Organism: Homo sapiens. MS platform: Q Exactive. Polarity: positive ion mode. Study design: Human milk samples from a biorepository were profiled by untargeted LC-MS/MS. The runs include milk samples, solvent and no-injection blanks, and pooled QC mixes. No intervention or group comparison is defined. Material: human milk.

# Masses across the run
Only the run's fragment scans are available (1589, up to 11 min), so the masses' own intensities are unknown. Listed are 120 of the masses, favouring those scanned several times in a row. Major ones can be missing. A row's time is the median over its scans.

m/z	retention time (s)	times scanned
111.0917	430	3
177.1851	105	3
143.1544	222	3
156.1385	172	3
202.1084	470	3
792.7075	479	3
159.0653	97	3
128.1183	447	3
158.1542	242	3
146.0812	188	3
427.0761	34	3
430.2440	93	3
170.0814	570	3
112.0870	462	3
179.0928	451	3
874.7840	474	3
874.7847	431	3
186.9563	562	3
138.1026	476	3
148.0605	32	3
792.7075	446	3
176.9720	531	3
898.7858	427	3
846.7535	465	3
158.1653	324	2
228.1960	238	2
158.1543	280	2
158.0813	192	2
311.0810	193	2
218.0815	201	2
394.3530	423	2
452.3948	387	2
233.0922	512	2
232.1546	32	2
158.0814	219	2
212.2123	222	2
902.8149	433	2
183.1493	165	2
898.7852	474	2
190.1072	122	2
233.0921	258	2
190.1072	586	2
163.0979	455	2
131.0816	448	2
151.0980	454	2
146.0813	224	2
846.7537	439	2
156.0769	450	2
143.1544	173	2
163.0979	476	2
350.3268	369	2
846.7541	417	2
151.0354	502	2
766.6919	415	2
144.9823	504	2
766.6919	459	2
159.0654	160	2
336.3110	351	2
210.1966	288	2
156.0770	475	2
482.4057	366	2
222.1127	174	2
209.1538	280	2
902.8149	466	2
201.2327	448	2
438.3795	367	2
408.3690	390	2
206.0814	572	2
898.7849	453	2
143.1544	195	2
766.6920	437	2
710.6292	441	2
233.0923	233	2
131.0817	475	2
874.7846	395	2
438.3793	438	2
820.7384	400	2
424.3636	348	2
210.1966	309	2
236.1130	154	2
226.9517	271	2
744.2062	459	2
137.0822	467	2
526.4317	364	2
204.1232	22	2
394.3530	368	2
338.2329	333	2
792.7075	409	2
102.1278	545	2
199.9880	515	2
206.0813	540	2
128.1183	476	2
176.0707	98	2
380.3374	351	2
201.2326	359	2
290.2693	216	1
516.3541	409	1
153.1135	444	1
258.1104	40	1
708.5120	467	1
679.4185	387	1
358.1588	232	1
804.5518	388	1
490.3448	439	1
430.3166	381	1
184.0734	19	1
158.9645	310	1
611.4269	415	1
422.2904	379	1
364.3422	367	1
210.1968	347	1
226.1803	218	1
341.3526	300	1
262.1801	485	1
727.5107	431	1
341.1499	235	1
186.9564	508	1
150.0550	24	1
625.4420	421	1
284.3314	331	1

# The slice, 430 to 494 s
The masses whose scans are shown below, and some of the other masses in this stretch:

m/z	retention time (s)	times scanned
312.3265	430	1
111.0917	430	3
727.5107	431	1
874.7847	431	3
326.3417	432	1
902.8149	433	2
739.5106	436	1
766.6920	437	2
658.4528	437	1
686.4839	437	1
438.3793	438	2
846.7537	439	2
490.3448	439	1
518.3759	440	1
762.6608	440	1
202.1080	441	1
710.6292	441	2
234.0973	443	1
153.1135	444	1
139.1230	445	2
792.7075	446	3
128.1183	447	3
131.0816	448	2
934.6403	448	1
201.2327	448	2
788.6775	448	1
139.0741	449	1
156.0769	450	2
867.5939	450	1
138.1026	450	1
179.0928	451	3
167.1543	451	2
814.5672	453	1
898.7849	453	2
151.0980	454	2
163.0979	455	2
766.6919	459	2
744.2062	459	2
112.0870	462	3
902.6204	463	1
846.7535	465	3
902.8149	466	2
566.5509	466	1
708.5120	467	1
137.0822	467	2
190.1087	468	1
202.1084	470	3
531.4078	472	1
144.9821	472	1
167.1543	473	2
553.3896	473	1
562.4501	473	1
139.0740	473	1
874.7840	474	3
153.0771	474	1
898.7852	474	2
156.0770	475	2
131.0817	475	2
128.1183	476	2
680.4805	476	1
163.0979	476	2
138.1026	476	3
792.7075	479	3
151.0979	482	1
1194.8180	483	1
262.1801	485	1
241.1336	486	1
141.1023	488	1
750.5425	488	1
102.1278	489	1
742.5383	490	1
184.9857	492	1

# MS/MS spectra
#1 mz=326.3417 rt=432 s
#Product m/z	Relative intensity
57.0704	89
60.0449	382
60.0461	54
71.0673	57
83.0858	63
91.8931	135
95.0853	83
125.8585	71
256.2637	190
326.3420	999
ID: [M+H]+ of C21H43NO; probably amylamine-C16:0, CCCCCCCCCCCCCCCC(=O)NCCCCC or a near isomer. (p = 0.80).
Peaks:
  m/z 326.3420 C21H44NO+ precursor
  m/z 256.2637 C16H34NO+
  m/z 95.0853 C7H11+
  m/z 83.0858 C6H11+
  m/z 60.0449 C2H6NO+
  m/z 57.0704 C4H9+

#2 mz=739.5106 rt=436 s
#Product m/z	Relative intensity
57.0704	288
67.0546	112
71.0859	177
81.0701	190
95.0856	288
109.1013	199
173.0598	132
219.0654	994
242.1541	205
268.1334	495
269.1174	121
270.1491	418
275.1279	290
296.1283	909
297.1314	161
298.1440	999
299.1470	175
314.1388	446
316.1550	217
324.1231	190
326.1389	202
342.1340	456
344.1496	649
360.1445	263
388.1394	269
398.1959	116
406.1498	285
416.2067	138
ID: Fragments with one fitting formula: 109.1013 C8H13+, 95.0856 C7H11+, 81.0701 C6H9+, 71.0859 C5H11+, 67.0546 C5H7+.

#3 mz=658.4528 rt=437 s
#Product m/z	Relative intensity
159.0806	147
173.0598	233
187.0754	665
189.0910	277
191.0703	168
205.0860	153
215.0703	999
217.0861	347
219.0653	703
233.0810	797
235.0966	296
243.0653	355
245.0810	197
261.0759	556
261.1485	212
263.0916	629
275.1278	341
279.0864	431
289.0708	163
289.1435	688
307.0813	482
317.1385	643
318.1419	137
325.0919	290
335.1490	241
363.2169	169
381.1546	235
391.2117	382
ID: Unassigned.

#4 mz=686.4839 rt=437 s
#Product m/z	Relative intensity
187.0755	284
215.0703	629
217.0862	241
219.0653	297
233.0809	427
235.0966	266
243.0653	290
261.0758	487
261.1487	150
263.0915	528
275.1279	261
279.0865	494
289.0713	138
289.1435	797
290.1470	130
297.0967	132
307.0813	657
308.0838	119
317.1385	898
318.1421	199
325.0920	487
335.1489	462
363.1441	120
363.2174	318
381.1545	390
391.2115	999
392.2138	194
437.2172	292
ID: Ion formula probably C37H68NO10+. This scan alone may not settle the call. (p = 0.72).
Peaks:
  m/z 363.2174 C21H31O5+
  m/z 363.1441 C19H23O7+
  m/z 335.1489 C18H23O6+
  m/z 325.0920 C15H17O8+
  m/z 317.1385 C18H21O5+
  m/z 307.0813 C15H15O7+
  m/z 297.0967 C14H17O7+
  m/z 289.1435 C17H21O4+
  m/z 289.0713 C15H13O6+
  m/z 279.0865 C14H15O6+
  m/z 275.1279 C16H19O4+
  m/z 263.0915 C14H15O5+
  m/z 261.1487 C16H21O3+
  m/z 261.0758 C14H13O5+
  m/z 243.0653 C14H11O4+
  m/z 235.0966 C13H15O4+
  m/z 233.0809 C13H13O4+
  m/z 219.0653 C12H11O4+
  m/z 217.0862 C13H13O3+
  m/z 215.0703 C13H11O3+
  m/z 187.0755 C12H11O2+

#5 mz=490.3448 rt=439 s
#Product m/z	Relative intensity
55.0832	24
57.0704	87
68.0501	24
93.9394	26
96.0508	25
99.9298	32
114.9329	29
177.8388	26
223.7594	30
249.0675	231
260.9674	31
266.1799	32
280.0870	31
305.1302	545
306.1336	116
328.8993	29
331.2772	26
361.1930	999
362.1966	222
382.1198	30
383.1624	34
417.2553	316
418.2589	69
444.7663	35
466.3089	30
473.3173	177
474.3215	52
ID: Ion formula probably C29H49NO3P+. (p = 0.52).
Chance of each structure for C29H45O3P [M+NH4]+:
  CC(C)(C)c1ccc(OP(C)(=O)Oc2ccc(C(C)(C)C)cc2C(C)(C)C)c(C(C)(C)C)c1 24%
  bis(2,4-ditert-butylphenyl) methyl phosphite, COP(Oc1ccc(C(C)(C)C)cc1C(C)(C)C)Oc1ccc(C(C)(C)C)cc1C(C)(C)C 7%
  none of these 69%
Peaks:
  m/z 473.3173 C29H46O3P+
  m/z 417.2553 C25H38O3P+
  m/z 361.1930 C21H30O3P+
  m/z 305.1302 C17H22O3P+
  m/z 249.0675 C13H14O3P+
  m/z 57.0704 C4H9+

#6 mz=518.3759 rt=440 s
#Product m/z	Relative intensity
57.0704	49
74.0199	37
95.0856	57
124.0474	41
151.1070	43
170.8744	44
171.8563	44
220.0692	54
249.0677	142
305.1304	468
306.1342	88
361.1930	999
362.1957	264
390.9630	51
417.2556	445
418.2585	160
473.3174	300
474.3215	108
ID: Neutral losses: C2H7N to 473.3174. Fragments with one fitting formula: 95.0856 C7H11+. Ranked ion formulas (unconfirmed): C31H53NO3P+ 0.13.

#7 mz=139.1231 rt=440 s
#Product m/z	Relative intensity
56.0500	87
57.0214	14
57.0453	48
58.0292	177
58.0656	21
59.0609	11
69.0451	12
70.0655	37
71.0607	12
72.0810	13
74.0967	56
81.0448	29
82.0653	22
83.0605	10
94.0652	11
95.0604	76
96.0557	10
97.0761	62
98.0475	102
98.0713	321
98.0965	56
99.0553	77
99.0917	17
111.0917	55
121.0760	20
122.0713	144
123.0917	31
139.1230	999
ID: Ion formula probably C8H15N2+. This scan alone may not settle the call.

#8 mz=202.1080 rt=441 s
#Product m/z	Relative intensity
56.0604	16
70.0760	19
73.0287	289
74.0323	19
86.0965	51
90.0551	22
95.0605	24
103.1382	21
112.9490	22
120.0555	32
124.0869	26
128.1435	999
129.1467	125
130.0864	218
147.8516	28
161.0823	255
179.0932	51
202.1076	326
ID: Composition C9H16NO4+; not identified further. This scan alone may not settle the call. Much of the strong signal is not assigned to this ion.

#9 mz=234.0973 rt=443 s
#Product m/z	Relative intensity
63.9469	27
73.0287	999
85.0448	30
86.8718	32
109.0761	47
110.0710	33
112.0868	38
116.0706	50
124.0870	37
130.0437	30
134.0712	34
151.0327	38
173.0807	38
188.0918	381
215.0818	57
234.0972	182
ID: Likely formula C9H15NO6 ([M+H]+, ion C9H16NO6+). (p = 0.81). Class: Carboxylic acids and derivatives. This scan alone may not settle the call.
Chance of each structure for C9H15NO6 [M+H]+:
  2-[bis(2-formyloxyethyl)amino]ethyl formate, O=COCCN(CCOC=O)CCOC=O 41%
  3-[bis(2-formyloxyethyl)amino]propanoic acid, O=COCCN(CCOC=O)CCC(=O)O 4%
  none of these 55%
Peaks:
  m/z 234.0972 C9H16NO6+ precursor
  m/z 188.0918 C8H14NO4+
  m/z 116.0706 C5H10NO2+
  m/z 73.0287 C3H5O2+

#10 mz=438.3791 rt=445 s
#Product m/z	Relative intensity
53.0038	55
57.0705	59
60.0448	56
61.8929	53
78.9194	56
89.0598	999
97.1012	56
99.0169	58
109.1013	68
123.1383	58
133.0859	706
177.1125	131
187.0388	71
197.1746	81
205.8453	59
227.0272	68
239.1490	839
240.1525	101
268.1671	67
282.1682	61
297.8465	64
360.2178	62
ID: Likely formula C23H48O6 ([M+NH4]+, ion C23H52NO6+). (p = 0.87). Class: Organooxygen compounds.
Chance of each structure for C23H48O6 [M+NH4]+:
  2-[2-[2-[2-(2-tridecoxyethoxy)ethoxy]ethoxy]ethoxy]ethanol, CCCCCCCCCCCCCOCCOCCOCCOCCOCCO 13%
  CCCCCCCCCCCC(C)OCCOCCOCCOCCOCCO (in silico) 8%
  CCCCCCCC(CCCCC)OCCOCCOCCOCCOCCO 3%
  none of these 76%
Peaks:
  m/z 239.1490 C10H23O6+
  m/z 109.1013 C8H13+
  m/z 97.1012 C7H13+
  m/z 57.0705 C4H9+

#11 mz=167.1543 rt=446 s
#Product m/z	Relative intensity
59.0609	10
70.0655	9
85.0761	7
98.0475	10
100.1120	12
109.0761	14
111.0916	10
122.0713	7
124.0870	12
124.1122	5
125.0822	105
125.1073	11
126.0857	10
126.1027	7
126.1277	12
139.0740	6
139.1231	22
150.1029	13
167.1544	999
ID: Composition C10H19N2+; not identified further. Another ion of the same compound would help confirm this.

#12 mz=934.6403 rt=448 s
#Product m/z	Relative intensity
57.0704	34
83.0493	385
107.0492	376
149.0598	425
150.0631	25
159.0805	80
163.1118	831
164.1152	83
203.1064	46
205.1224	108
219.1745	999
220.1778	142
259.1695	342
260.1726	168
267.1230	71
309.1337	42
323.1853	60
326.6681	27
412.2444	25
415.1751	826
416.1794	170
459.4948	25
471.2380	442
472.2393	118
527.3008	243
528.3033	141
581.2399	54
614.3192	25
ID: Tentatively CC(C)(C)c1cc(CCC(=O)OCC(CO)(COC(=O)CCc2cc(C(C)(C)C)c(O)c(C(C)(C)C)c2)COC(=O)CCc2cc(C(C)(C)C)c(O)c(C(C)(C)C)c2)cc(C(C)(C)C)c1O (C56H84O10, [M+NH4]+). (p = 0.68). Class: Benzene and substituted derivatives.
Chance of each structure for C56H84O10 [M+NH4]+:
  CC(C)(C)c1cc(CCC(=O)OCC(CO)(COC(=O)CCc2cc(C(C)(C)C)c(O)c(C(C)(C)C)c2)COC(=O)CCc2cc(C(C)(C)C)c(O)c(C(C)(C)C)c2)cc(C(C)(C)C)c1O 68%
  none of these 32%
Peaks:
  m/z 581.2399 C32H37O10+
  m/z 527.3008 C31H43O7+
  m/z 471.2380 C27H35O7+
  m/z 415.1751 C23H27O7+
  m/z 323.1853 C18H27O5+
  m/z 309.1337 C16H21O6+
  m/z 267.1230 C14H19O5+
  m/z 259.1695 C17H23O2+
  m/z 219.1745 C15H23O+
  m/z 205.1224 C13H17O2+
  m/z 203.1064 C13H15O2+
  m/z 163.1118 C11H15O+
  m/z 159.0805 C11H11O+
  m/z 149.0598 C9H9O2+
  m/z 107.0492 C7H7O+
  m/z 83.0493 C5H7O+

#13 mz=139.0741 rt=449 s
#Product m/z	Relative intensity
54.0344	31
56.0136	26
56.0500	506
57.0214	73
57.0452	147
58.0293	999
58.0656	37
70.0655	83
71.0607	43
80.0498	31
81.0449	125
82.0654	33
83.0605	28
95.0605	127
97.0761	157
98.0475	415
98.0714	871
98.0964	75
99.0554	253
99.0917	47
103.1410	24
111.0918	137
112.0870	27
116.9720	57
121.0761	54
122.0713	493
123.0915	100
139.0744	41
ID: Fragments with one fitting formula: 122.0713 C6H8N3+, 99.0554 C4H7N2O+, 98.0714 C4H8N3+, 97.0761 C5H9N2+, 95.0605 C5H7N2+, 81.0449 C4H5N2+, 70.0655 C4H8N+.

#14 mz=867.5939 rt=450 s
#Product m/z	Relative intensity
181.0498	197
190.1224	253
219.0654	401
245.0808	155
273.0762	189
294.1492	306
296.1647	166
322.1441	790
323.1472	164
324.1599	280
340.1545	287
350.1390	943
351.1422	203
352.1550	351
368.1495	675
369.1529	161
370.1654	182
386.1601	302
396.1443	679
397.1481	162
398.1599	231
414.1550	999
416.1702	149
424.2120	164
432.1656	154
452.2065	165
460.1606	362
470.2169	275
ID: Not annotated.

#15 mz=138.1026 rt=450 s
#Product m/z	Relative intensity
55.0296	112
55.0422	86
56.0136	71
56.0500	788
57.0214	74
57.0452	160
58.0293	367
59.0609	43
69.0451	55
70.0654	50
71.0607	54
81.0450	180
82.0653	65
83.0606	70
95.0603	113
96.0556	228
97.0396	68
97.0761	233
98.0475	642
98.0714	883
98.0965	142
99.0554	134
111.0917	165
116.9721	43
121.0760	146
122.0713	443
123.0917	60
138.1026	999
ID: Likely formula C7H11N3 ([M+H]+, ion C7H12N3+). (p = 0.81).
Peaks:
  m/z 138.1026 C7H12N3+ precursor
  m/z 122.0713 C6H8N3+
  m/z 121.0760 C7H9N2+
  m/z 111.0917 C6H11N2+
  m/z 98.0965 C6H12N+
  m/z 98.0714 C4H8N3+
  m/z 97.0761 C5H9N2+
  m/z 96.0556 C4H6N3+
  m/z 95.0603 C5H7N2+
  m/z 83.0606 C4H7N2+
  m/z 82.0653 C5H8N+
  m/z 81.0450 C4H5N2+
  m/z 71.0607 C3H7N2+
  m/z 70.0654 C4H8N+
  m/z 69.0451 C3H5N2+
  m/z 59.0609 C2H7N2+
  m/z 57.0452 C2H5N2+
  m/z 56.0500 C3H6N+
  m/z 55.0296 C2H3N2+

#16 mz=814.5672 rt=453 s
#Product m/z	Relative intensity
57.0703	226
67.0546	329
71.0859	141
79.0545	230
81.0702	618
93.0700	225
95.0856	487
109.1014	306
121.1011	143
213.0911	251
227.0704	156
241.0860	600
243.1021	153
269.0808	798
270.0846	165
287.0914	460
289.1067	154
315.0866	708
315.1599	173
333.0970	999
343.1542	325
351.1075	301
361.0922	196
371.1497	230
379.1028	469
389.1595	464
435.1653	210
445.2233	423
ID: Fragments with one fitting formula: 121.1011 C9H13+, 109.1014 C8H13+, 95.0856 C7H11+, 93.0700 C7H9+, 81.0702 C6H9+, 79.0545 C6H7+, 71.0859 C5H11+, 67.0546 C5H7+, 57.0703 C4H9+.

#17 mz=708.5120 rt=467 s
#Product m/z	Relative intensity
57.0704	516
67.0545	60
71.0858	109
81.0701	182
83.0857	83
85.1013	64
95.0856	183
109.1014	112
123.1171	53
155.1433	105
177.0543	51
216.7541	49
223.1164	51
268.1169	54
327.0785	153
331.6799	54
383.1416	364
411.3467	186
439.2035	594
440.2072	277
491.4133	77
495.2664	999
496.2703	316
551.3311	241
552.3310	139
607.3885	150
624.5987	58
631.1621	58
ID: Fragments with one fitting formula: 155.1433 C10H19O+, 123.1171 C9H15+, 109.1014 C8H13+, 95.0856 C7H11+, 85.1013 C6H13+, 83.0857 C6H11+, 81.0701 C6H9+, 71.0858 C5H11+, 67.0545 C5H7+, 57.0704 C4H9+.

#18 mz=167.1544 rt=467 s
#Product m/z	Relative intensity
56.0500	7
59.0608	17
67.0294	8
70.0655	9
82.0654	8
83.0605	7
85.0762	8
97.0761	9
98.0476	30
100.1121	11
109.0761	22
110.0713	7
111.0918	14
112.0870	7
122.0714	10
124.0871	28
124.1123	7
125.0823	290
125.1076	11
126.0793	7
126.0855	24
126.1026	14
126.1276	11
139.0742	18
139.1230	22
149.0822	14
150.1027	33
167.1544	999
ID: Composition C10H19N2+; not identified further. Another ion of the same compound would help confirm this.

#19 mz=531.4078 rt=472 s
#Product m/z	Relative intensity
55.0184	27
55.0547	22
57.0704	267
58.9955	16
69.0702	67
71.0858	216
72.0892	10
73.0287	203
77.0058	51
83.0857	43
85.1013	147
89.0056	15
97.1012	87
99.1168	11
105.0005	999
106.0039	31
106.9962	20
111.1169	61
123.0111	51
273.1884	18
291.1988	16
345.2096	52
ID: [M+H]+ of C30H58O5S; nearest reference CCCCCCCCCCCCOC(=O)CCSCCC(=O)OCCCCCCC(O)CCCCC, or a close isomer. Chain isomers are possible. Belongs to Carboxylic acids and derivatives.
Peaks:
  m/z 345.2096 C18H33O4S+
  m/z 291.1988 C15H31O3S+
  m/z 273.1884 C15H29O2S+
  m/z 123.0111 C3H7O3S+
  m/z 111.1169 C8H15+
  m/z 105.0005 C3H5O2S+
  m/z 99.1168 C7H15+
  m/z 97.1012 C7H13+
  m/z 89.0056 C3H5OS+
  m/z 85.1013 C6H13+
  m/z 83.0857 C6H11+
  m/z 77.0058 C2H5OS+
  m/z 73.0287 C3H5O2+
  m/z 71.0858 C5H11+

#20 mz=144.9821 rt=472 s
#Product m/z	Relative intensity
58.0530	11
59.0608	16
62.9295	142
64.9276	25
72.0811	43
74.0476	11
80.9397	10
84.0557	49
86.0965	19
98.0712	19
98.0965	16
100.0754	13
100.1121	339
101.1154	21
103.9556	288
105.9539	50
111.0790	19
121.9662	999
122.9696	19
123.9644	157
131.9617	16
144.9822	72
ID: Likely inorganic or metal-containing ion. (p = 0.80)

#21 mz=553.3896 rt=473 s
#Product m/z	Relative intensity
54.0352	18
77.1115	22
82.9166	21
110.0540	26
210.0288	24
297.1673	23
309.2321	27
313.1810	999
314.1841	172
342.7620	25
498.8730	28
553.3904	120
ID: Comes out with scan 19, and the two masses fit one molecule, C30H58O5S, as [M+H]+ there and [M+Na]+ here. Going by this scan only: Ion formula probably C35H53O5+. This scan alone may not settle the call. (p = 0.69).
Chance of each structure for C35H52O5 [M+H]+:
  8-Hydroxyhyperforin 8,1-hemiacetal, CC(C)=CCCC1(C)C(CC=C(C)C)CC2(CC=C(C)C)C(=O)C3(CC=C(C)C)OC2(O)C1(C(=O)C(C)C)C3=O 14%
  none of these 86%
Peaks:
  m/z 553.3904 C35H53O5+ precursor
  m/z 313.1810 C20H25O3+

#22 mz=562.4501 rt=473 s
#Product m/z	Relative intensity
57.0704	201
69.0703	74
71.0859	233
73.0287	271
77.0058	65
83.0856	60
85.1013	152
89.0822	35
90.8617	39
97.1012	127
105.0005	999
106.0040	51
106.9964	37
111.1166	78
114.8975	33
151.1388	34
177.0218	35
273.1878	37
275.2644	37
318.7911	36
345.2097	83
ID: Likely formula C31H60O5S ([M+NH4]+, ion C31H64NO5S+). (p = 0.72).
Peaks:
  m/z 111.1166 C8H15+
  m/z 105.0005 C3H5O2S+
  m/z 97.1012 C7H13+
  m/z 85.1013 C6H13+
  m/z 83.0856 C6H11+
  m/z 77.0058 C2H5OS+
  m/z 73.0287 C3H5O2+
  m/z 71.0859 C5H11+
  m/z 69.0703 C5H9+
  m/z 57.0704 C4H9+

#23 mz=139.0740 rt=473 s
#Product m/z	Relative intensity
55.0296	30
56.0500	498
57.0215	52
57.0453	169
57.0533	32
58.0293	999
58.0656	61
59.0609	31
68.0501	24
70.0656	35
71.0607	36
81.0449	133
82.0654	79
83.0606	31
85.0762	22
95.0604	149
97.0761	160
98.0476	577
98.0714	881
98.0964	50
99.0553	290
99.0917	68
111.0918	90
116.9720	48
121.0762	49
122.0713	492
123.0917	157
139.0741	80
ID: Fragments with one fitting formula: 122.0713 C6H8N3+, 99.0553 C4H7N2O+, 98.0714 C4H8N3+, 97.0761 C5H9N2+, 95.0604 C5H7N2+, 82.0654 C5H8N+, 81.0449 C4H5N2+, 58.0656 C3H8N+.

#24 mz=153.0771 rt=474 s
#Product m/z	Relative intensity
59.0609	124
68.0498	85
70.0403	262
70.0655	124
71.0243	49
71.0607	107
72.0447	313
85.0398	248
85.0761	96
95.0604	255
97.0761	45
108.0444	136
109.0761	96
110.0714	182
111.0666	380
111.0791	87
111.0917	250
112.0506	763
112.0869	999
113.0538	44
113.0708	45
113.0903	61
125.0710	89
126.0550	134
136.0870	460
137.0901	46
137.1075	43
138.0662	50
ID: Ion formula probably C6H9N4O+. (p = 0.85).
Peaks:
  m/z 113.0708 C5H9N2O+
  m/z 112.0506 C4H6N3O+
  m/z 111.0666 C4H7N4+
  m/z 110.0714 C5H8N3+
  m/z 97.0761 C5H9N2+
  m/z 95.0604 C5H7N2+
  m/z 85.0761 C4H9N2+
  m/z 85.0398 C3H5N2O+
  m/z 72.0447 C3H6NO+
  m/z 71.0607 C3H7N2+
  m/z 71.0243 C2H3N2O+
  m/z 70.0655 C4H8N+
  m/z 68.0498 C4H6N+
  m/z 59.0609 C2H7N2+

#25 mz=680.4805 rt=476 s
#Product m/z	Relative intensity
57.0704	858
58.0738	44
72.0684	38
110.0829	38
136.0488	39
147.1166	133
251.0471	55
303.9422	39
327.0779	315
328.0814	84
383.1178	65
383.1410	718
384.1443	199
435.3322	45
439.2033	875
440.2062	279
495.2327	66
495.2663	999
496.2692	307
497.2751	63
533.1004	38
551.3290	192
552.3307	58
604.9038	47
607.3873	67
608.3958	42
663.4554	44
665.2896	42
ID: Tentatively Tris(2,4-di-tert-butylphenyl)phosphate, CC(C)(C)c1ccc(OP(=O)(Oc2ccc(C(C)(C)C)cc2C(C)(C)C)Oc2ccc(C(C)(C)C)cc2C(C)(C)C)c(C(C)(C)C)c1 (C42H63O4P, [M+NH4]+). (p = 0.54). Class: Organic phosphoric acids and derivatives.
Chance of each structure for C42H63O4P [M+NH4]+:
  Tris(2,4-di-tert-butylphenyl)phosphate, CC(C)(C)c1ccc(OP(=O)(Oc2ccc(C(C)(C)C)cc2C(C)(C)C)Oc2ccc(C(C)(C)C)cc2C(C)(C)C)c(C(C)(C)C)c1 54%
  none of these 46%
Peaks:
  m/z 663.4554 C42H64O4P+
  m/z 551.3290 C34H48O4P+
  m/z 495.2663 C30H40O4P+
  m/z 439.2033 C26H32O4P+
  m/z 383.1410 C22H24O4P+
  m/z 327.0779 C18H16O4P+
  m/z 251.0471 C12H12O4P+
  m/z 147.1166 C11H15+
  m/z 57.0704 C4H9+

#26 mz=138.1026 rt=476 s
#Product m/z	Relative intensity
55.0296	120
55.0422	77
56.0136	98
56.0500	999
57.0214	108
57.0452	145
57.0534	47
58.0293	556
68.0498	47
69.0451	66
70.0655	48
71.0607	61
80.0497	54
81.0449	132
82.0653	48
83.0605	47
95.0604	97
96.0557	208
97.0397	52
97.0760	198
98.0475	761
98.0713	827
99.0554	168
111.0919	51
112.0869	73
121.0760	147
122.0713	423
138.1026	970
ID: Likely formula C7H11N3 ([M+H]+, ion C7H12N3+). (p = 0.81).
Peaks:
  m/z 138.1026 C7H12N3+ precursor
  m/z 122.0713 C6H8N3+
  m/z 121.0760 C7H9N2+
  m/z 112.0869 C5H10N3+
  m/z 111.0919 C6H11N2+
  m/z 98.0713 C4H8N3+
  m/z 97.0760 C5H9N2+
  m/z 96.0557 C4H6N3+
  m/z 95.0604 C5H7N2+
  m/z 83.0605 C4H7N2+
  m/z 82.0653 C5H8N+
  m/z 81.0449 C4H5N2+
  m/z 80.0497 C5H6N+
  m/z 71.0607 C3H7N2+
  m/z 70.0655 C4H8N+
  m/z 69.0451 C3H5N2+
  m/z 68.0498 C4H6N+
  m/z 57.0452 C2H5N2+
  m/z 56.0500 C3H6N+
  m/z 55.0296 C2H3N2+

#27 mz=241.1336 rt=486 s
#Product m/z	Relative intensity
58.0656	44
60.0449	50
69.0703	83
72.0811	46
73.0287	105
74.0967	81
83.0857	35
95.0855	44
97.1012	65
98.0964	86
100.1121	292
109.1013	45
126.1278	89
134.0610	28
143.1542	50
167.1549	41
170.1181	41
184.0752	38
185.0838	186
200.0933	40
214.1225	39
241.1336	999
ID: Ion formula probably C15H17N2O+. (p = 0.51).
Peaks:
  m/z 241.1336 C15H17N2O+ precursor
  m/z 214.1225 C14H16NO+
  m/z 185.0838 C12H11NO+•
  m/z 184.0752 C12H10NO+
  m/z 134.0610 C8H8NO+
  m/z 109.1013 C8H13+
  m/z 98.0964 C6H12N+
  m/z 97.1012 C7H13+
  m/z 95.0855 C7H11+
  m/z 83.0857 C6H11+
  m/z 72.0811 C4H10N+
  m/z 69.0703 C5H9+
  m/z 60.0449 C2H6NO+
  m/z 58.0656 C3H8N+

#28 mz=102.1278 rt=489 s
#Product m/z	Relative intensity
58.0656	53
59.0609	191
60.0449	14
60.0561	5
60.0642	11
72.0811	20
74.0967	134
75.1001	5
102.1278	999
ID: Composition C6H16N+; not identified further. (p = 0.97). Class: Organonitrogen compounds. Possibly formed in the source.
Peaks:
  m/z 102.1278 C6H16N+ precursor
  m/z 74.0967 C4H12N+
  m/z 72.0811 C4H10N+
  m/z 58.0656 C3H8N+

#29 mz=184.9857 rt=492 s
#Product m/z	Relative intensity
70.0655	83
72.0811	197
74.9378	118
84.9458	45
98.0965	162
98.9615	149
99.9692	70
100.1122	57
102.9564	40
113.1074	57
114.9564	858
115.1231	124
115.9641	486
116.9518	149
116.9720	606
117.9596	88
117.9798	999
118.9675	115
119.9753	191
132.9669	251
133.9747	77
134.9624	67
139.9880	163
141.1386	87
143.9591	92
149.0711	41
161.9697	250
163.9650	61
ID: Likely inorganic or metal-containing ion. This scan alone may not settle the call. (p = 0.78)

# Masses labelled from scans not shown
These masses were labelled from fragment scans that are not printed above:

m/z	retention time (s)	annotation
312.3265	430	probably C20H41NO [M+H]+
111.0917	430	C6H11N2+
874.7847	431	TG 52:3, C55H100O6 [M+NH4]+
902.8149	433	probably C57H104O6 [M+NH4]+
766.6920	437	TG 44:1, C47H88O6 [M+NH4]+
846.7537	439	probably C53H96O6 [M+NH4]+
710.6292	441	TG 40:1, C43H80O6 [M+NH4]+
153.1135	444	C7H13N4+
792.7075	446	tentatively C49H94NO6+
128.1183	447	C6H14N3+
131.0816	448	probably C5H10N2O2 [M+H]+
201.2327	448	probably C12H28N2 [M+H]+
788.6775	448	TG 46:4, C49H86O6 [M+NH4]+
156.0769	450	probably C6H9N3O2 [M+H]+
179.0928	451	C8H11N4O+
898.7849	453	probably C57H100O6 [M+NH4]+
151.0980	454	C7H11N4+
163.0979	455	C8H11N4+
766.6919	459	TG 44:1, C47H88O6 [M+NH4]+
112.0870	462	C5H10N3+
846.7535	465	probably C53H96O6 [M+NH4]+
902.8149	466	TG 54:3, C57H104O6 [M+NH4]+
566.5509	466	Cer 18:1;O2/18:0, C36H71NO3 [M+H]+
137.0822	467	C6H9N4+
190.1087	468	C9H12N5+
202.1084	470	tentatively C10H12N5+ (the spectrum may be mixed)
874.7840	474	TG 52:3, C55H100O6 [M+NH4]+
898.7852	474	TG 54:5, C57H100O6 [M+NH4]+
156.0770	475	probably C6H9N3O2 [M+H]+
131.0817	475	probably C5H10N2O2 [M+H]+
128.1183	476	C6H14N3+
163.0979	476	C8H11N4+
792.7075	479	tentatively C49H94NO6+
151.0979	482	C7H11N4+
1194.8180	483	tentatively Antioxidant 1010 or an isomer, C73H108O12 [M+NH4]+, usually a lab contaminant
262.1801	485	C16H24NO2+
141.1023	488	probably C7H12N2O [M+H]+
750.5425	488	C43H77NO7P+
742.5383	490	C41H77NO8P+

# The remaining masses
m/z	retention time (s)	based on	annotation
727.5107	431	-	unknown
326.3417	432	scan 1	likely amylamine-C16:0 or an isomer, C21H43NO [M+H]+, usually a lab contaminant
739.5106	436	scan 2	unknown
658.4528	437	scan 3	unknown
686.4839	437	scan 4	tentatively C37H68NO10+
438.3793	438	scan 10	probably C23H48O6 [M+NH4]+
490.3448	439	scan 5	tentatively C29H49NO3P+
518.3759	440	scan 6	unknown
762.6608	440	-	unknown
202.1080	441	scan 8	probably C9H16NO4+ (the spectrum may be mixed)
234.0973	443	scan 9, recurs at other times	probably C9H15NO6 [M+H]+ (perhaps background, or a peak's tail)
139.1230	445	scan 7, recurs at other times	tentatively C8H15N2+ (perhaps background, or a peak's tail)
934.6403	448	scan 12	tentatively CC(C)(C)c1cc(CCC(=O)OCC(CO)(COC(=O)CCc2cc(C(C)(C)C)c(O)c(C(C)(C)C)c2)COC(=O)CCc2cc(C(C)(C)C)c(O)c(C(C)(C)C)c2)cc(C(C)(C)C)c1O, C56H84O10 [M+NH4]+, usually a lab contaminant
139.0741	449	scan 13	unknown
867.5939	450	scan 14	unknown
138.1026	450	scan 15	probably C7H11N3 [M+H]+
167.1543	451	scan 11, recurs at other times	probably C10H19N2+ (perhaps background, or a peak's tail)
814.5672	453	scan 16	unknown
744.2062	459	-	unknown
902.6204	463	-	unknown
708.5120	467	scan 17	unknown
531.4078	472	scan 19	tentatively CCCCCCCCCCCCOC(=O)CCSCCC(=O)OCCCCCCC(O)CCCCC or an isomer, C30H58O5S [M+H]+, usually a lab contaminant
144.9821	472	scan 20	probably an inorganic or metal-containing ion
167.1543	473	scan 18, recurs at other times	probably C10H19N2+ (perhaps background, or a peak's tail)
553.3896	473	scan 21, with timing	tentatively C35H53O5+, though it may just be [M+Na]+ of the molecule that gives 531.4078 (tentatively CCCCCCCCCCCCOC(=O)CCSCCC(=O)OCCCCCCC(O)CCCCC or an isomer), usually a lab contaminant
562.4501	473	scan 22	probably C31H60O5S [M+NH4]+
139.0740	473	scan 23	unknown
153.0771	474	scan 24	tentatively C6H9N4O+
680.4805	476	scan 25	tentatively Tris(2,4-di-tert-butylphenyl)phosphate, C42H63O4P [M+NH4]+, usually a lab contaminant
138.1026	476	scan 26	probably C7H11N3 [M+H]+
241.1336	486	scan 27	tentatively C15H17N2O+
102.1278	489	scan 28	C6H16N+
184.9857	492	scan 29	probably an inorganic or metal-containing ion